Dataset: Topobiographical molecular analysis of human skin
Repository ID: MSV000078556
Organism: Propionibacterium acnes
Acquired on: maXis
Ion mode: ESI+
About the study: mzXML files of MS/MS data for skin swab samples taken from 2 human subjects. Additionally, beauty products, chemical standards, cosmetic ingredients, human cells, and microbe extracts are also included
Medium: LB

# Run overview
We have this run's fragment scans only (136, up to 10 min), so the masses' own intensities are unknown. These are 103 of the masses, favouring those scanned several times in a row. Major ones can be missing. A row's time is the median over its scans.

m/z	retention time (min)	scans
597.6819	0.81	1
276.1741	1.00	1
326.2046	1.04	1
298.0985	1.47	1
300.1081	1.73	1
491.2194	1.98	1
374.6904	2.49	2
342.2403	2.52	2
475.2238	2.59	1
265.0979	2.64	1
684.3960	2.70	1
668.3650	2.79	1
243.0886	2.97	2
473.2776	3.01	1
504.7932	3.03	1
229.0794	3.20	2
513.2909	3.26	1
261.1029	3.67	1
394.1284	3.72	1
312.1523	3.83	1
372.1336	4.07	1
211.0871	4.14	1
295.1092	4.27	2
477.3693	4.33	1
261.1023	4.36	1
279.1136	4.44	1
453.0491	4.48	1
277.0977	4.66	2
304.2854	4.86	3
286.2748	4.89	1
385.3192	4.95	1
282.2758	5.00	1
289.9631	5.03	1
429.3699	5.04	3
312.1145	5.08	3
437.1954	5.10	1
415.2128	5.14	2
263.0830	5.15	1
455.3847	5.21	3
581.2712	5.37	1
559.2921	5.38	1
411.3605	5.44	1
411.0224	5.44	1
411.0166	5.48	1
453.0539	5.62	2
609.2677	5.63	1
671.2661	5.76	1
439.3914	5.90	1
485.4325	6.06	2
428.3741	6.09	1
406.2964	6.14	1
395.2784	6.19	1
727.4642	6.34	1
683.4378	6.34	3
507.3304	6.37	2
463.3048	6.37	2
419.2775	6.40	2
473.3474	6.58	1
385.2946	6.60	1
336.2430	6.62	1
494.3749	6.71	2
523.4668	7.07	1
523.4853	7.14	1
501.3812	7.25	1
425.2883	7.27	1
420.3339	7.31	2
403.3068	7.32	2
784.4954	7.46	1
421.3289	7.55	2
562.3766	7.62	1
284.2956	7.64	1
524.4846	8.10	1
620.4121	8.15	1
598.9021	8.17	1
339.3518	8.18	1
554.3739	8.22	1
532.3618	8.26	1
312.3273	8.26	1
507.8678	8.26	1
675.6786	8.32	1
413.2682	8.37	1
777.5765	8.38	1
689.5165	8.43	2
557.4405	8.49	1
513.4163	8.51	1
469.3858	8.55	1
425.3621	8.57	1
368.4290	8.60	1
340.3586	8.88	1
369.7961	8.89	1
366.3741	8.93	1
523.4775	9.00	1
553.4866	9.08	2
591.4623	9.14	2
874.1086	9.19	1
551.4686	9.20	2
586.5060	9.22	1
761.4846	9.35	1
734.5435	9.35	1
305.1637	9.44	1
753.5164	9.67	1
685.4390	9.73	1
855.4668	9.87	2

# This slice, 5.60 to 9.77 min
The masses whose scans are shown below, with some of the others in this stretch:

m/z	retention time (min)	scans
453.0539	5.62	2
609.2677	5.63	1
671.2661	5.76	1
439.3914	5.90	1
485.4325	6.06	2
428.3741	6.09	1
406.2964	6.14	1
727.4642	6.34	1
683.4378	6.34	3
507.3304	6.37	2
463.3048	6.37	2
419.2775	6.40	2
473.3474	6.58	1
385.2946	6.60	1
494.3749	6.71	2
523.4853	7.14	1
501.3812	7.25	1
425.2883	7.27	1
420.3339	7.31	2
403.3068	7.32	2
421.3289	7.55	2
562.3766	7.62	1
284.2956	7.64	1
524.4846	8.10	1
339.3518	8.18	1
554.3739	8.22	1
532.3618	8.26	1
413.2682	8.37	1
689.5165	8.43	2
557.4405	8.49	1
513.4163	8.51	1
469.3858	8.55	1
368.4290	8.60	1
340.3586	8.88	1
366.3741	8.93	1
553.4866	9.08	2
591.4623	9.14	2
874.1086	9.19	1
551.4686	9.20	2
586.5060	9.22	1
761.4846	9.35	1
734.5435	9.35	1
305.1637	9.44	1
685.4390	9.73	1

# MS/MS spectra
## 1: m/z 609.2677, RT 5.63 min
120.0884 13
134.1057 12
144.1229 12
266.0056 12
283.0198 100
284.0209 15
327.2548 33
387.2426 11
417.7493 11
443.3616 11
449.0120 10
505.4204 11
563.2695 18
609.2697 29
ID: Probably PI 16:0, C25H47O13P, as [M+Na]+.
Peak assignments:
  327.2548: C19H35O4+

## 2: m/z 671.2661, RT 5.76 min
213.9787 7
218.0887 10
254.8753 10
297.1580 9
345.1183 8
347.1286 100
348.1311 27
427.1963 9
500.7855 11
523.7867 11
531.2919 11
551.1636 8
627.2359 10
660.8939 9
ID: Ion formula probably C40H40NaO8+. This ion alone may not settle the call.
Peak assignments:
  347.1286: C22H19O4+
  427.1963: C30H28NaO+
  531.2919: C37H39O3+

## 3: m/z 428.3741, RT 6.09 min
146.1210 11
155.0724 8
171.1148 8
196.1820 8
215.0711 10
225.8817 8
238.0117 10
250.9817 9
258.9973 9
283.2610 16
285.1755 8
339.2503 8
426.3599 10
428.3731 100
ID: Ion formula probably C25H50NO4+.

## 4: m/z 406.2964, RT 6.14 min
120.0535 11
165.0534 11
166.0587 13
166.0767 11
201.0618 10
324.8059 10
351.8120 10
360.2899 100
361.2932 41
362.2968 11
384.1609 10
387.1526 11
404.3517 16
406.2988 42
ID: Ion formula probably C24H40NO4+.
Peak assignments:
  165.0534: C9H9O3+
  360.2899: C23H38NO2+

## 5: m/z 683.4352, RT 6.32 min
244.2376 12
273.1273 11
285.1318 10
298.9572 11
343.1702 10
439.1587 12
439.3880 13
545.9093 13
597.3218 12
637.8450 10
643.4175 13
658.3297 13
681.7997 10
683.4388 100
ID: Ion formula probably C35H64NaO11+. This ion alone may not settle the call.

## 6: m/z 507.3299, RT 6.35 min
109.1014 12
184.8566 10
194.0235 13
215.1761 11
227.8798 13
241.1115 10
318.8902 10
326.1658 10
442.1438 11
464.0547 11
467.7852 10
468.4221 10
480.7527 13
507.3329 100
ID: Ion formula probably C27H48NaO7+. This ion alone may not settle the call.

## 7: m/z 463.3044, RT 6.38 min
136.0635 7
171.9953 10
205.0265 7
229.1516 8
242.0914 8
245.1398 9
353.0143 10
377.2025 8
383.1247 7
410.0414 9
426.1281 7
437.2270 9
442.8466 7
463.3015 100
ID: Ion formula probably C25H44NaO6+. This ion alone may not settle the call.

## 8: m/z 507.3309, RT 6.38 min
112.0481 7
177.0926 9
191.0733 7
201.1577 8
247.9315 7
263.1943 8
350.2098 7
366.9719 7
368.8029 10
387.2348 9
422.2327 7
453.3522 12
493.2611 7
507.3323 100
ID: Ion formula probably C27H48NaO7+. This ion alone may not settle the call.

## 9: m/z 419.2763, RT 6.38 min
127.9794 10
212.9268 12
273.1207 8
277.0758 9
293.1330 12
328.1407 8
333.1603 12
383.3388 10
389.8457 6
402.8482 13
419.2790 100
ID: Ion formula probably C23H40NaO5+. This ion alone may not settle the call.

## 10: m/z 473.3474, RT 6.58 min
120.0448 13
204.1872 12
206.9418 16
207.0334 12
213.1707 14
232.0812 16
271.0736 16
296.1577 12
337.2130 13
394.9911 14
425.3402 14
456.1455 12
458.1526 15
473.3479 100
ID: Ion formula probably C26H49O7+. This scan alone may not settle the call. Some main peaks are unassigned, so the spectrum may be mixed.

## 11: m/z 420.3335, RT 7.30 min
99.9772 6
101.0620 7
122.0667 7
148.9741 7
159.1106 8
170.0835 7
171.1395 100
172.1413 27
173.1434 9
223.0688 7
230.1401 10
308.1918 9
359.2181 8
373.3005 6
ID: Ion formula probably C22H46NO6+. This ion alone may not settle the call.

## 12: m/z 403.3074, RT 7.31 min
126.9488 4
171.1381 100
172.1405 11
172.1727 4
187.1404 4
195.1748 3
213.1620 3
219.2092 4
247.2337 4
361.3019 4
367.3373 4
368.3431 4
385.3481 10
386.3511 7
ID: Tentatively Triethylene glycol bis(2-ethylhexanoate), CCCCC(CC)C(=O)OCCOCCOCCOC(=O)C(CC)CCCC or a related isomer (C22H42O6, [M+H]+).
Structure candidates for C22H42O6 [M+H]+, most likely first:
  Triethylene glycol bis(2-ethylhexanoate), CCCCC(CC)C(=O)OCCOCCOCCOC(=O)C(CC)CCCC 0.47
  CCCCC(CC)C(=O)OC(C)OCCOC(C)OC(=O)C(CC)CCCC 0.05
  CCCC(CCC)C(=O)OCCOCCOCCOC(=O)C(CCC)CCC (in silico) 0.03
  none of these 0.45
Peak assignments:
  171.1381: C10H19O2+

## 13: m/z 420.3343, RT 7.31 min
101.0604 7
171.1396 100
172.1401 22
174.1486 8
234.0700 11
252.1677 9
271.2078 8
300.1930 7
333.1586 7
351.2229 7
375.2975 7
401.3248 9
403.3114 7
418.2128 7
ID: Appears at about the same time as scan 12, and the two masses fit one molecule, C22H42O6, as [M+H]+ there and [M+NH4]+ here. The ion is then C22H46NO6+.

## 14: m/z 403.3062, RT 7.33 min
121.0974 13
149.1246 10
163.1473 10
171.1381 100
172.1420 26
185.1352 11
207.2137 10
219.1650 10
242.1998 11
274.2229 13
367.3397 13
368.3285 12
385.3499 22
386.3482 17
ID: Ion formula probably C22H43O6+. Some main peaks are unassigned, so the spectrum may be mixed.

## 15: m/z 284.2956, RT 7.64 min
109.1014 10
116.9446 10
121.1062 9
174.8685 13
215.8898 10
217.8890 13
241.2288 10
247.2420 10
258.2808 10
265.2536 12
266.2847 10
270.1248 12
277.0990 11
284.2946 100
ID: Ion formula probably C18H38NO+.

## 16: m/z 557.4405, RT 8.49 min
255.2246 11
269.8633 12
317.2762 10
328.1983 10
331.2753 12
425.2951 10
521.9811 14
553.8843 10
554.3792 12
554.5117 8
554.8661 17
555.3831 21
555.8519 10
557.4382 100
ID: Ion formula probably C30H62NaO7+. This ion alone may not settle the call. Some main peaks are unassigned, so the spectrum may be mixed.

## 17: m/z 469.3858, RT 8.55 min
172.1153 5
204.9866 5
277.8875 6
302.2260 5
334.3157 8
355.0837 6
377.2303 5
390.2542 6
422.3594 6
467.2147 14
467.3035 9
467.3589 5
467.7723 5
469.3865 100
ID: Ion formula probably C26H54NaO5+. This ion alone may not settle the call.

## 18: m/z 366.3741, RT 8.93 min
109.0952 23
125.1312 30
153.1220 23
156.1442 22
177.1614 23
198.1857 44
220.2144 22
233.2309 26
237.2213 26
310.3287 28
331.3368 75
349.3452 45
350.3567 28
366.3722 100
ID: Ion formula probably C24H48NO+.

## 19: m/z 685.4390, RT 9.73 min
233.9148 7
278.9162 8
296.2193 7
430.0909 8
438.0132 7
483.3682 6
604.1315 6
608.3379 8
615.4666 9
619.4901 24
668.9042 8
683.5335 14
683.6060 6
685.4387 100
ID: Ion formula probably C42H63NaO4P+. This ion alone may not settle the call.

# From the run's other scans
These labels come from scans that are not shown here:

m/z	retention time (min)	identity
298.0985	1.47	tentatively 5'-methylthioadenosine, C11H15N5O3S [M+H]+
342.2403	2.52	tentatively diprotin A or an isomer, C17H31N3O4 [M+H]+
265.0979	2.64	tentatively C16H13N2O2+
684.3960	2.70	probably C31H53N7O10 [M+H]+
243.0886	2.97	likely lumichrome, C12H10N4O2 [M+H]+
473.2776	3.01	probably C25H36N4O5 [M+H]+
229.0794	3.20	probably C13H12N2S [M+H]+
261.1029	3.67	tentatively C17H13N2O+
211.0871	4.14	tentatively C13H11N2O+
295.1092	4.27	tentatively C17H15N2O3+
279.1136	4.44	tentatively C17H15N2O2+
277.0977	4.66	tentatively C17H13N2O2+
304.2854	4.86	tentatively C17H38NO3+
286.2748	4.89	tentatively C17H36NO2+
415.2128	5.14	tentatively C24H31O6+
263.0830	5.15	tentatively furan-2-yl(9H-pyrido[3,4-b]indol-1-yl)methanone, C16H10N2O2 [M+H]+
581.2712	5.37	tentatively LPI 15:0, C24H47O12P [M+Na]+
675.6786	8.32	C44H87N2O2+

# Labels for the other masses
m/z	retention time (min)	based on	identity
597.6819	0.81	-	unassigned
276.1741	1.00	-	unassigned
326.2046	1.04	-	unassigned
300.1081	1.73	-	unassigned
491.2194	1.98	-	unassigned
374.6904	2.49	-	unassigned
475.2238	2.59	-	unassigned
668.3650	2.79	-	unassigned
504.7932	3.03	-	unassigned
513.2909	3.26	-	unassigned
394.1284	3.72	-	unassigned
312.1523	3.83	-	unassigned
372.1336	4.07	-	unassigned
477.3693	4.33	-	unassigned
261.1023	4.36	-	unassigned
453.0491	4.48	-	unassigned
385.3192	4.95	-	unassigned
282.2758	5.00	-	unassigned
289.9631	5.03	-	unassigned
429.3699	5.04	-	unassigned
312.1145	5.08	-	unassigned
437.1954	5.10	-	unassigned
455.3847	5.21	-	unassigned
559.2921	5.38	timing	probably [M+H]+ of the molecule that gives 581.2712 (tentatively LPI 15:0)
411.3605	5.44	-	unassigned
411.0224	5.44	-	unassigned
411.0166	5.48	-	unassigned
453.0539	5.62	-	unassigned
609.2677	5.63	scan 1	likely PI 16:0, C25H47O13P [M+Na]+
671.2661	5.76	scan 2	tentatively C40H40NaO8+
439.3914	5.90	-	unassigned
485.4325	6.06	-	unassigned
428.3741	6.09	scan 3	tentatively C25H50NO4+
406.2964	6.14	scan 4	tentatively C24H40NO4+
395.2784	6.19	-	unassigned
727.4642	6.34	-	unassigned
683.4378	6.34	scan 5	tentatively C35H64NaO11+
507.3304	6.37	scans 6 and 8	tentatively C27H48NaO7+
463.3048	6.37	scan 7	tentatively C25H44NaO6+
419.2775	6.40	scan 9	tentatively C23H40NaO5+
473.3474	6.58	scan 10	tentatively C26H49O7+ (the spectrum may be mixed)
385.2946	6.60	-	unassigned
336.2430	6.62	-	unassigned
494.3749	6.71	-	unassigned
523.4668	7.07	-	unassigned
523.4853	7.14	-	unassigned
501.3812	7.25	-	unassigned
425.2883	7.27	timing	probably [M+Na]+ of the molecule that gives 403.3068 (tentatively Triethylene glycol bis(2-ethylhexanoate) or an isomer), usually a lab contaminant
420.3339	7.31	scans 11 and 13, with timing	probably [M+NH4]+ of the molecule that gives 403.3068 (tentatively Triethylene glycol bis(2-ethylhexanoate) or an isomer), usually a lab contaminant
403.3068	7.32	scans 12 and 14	tentatively Triethylene glycol bis(2-ethylhexanoate) or an isomer, C22H42O6 [M+H]+, usually a lab contaminant
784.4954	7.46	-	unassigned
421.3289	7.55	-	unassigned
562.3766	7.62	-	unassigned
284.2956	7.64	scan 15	tentatively C18H38NO+
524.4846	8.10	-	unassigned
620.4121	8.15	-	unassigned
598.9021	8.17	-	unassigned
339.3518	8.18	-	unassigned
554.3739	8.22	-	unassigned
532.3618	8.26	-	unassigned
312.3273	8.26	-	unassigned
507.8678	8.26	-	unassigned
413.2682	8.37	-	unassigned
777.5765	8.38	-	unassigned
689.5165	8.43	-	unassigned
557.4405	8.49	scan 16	tentatively C30H62NaO7+ (the spectrum may be mixed)
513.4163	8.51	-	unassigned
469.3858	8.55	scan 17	tentatively C26H54NaO5+
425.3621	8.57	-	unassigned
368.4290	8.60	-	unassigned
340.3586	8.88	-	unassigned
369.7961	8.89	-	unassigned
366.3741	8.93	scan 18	tentatively C24H48NO+
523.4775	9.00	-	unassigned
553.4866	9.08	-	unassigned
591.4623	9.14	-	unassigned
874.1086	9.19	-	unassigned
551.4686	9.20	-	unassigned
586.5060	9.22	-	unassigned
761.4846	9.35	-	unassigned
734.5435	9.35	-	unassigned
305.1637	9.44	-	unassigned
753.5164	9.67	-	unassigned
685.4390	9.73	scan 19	tentatively C42H63NaO4P+
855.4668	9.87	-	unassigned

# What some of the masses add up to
- At 5.37 min, 2 masses probably come from one molecule, tentatively LPI 15:0 (C24H47O12P): 581.2712 [M+Na]+ and 559.2921 [M+H]+.
- At 7.32 min, 3 masses probably come from one molecule, tentatively Triethylene glycol bis(2-ethylhexanoate) or an isomer (C22H42O6), usually a lab contaminant: 403.3068 [M+H]+, 425.2883 [M+Na]+ and 420.3339 [M+NH4]+.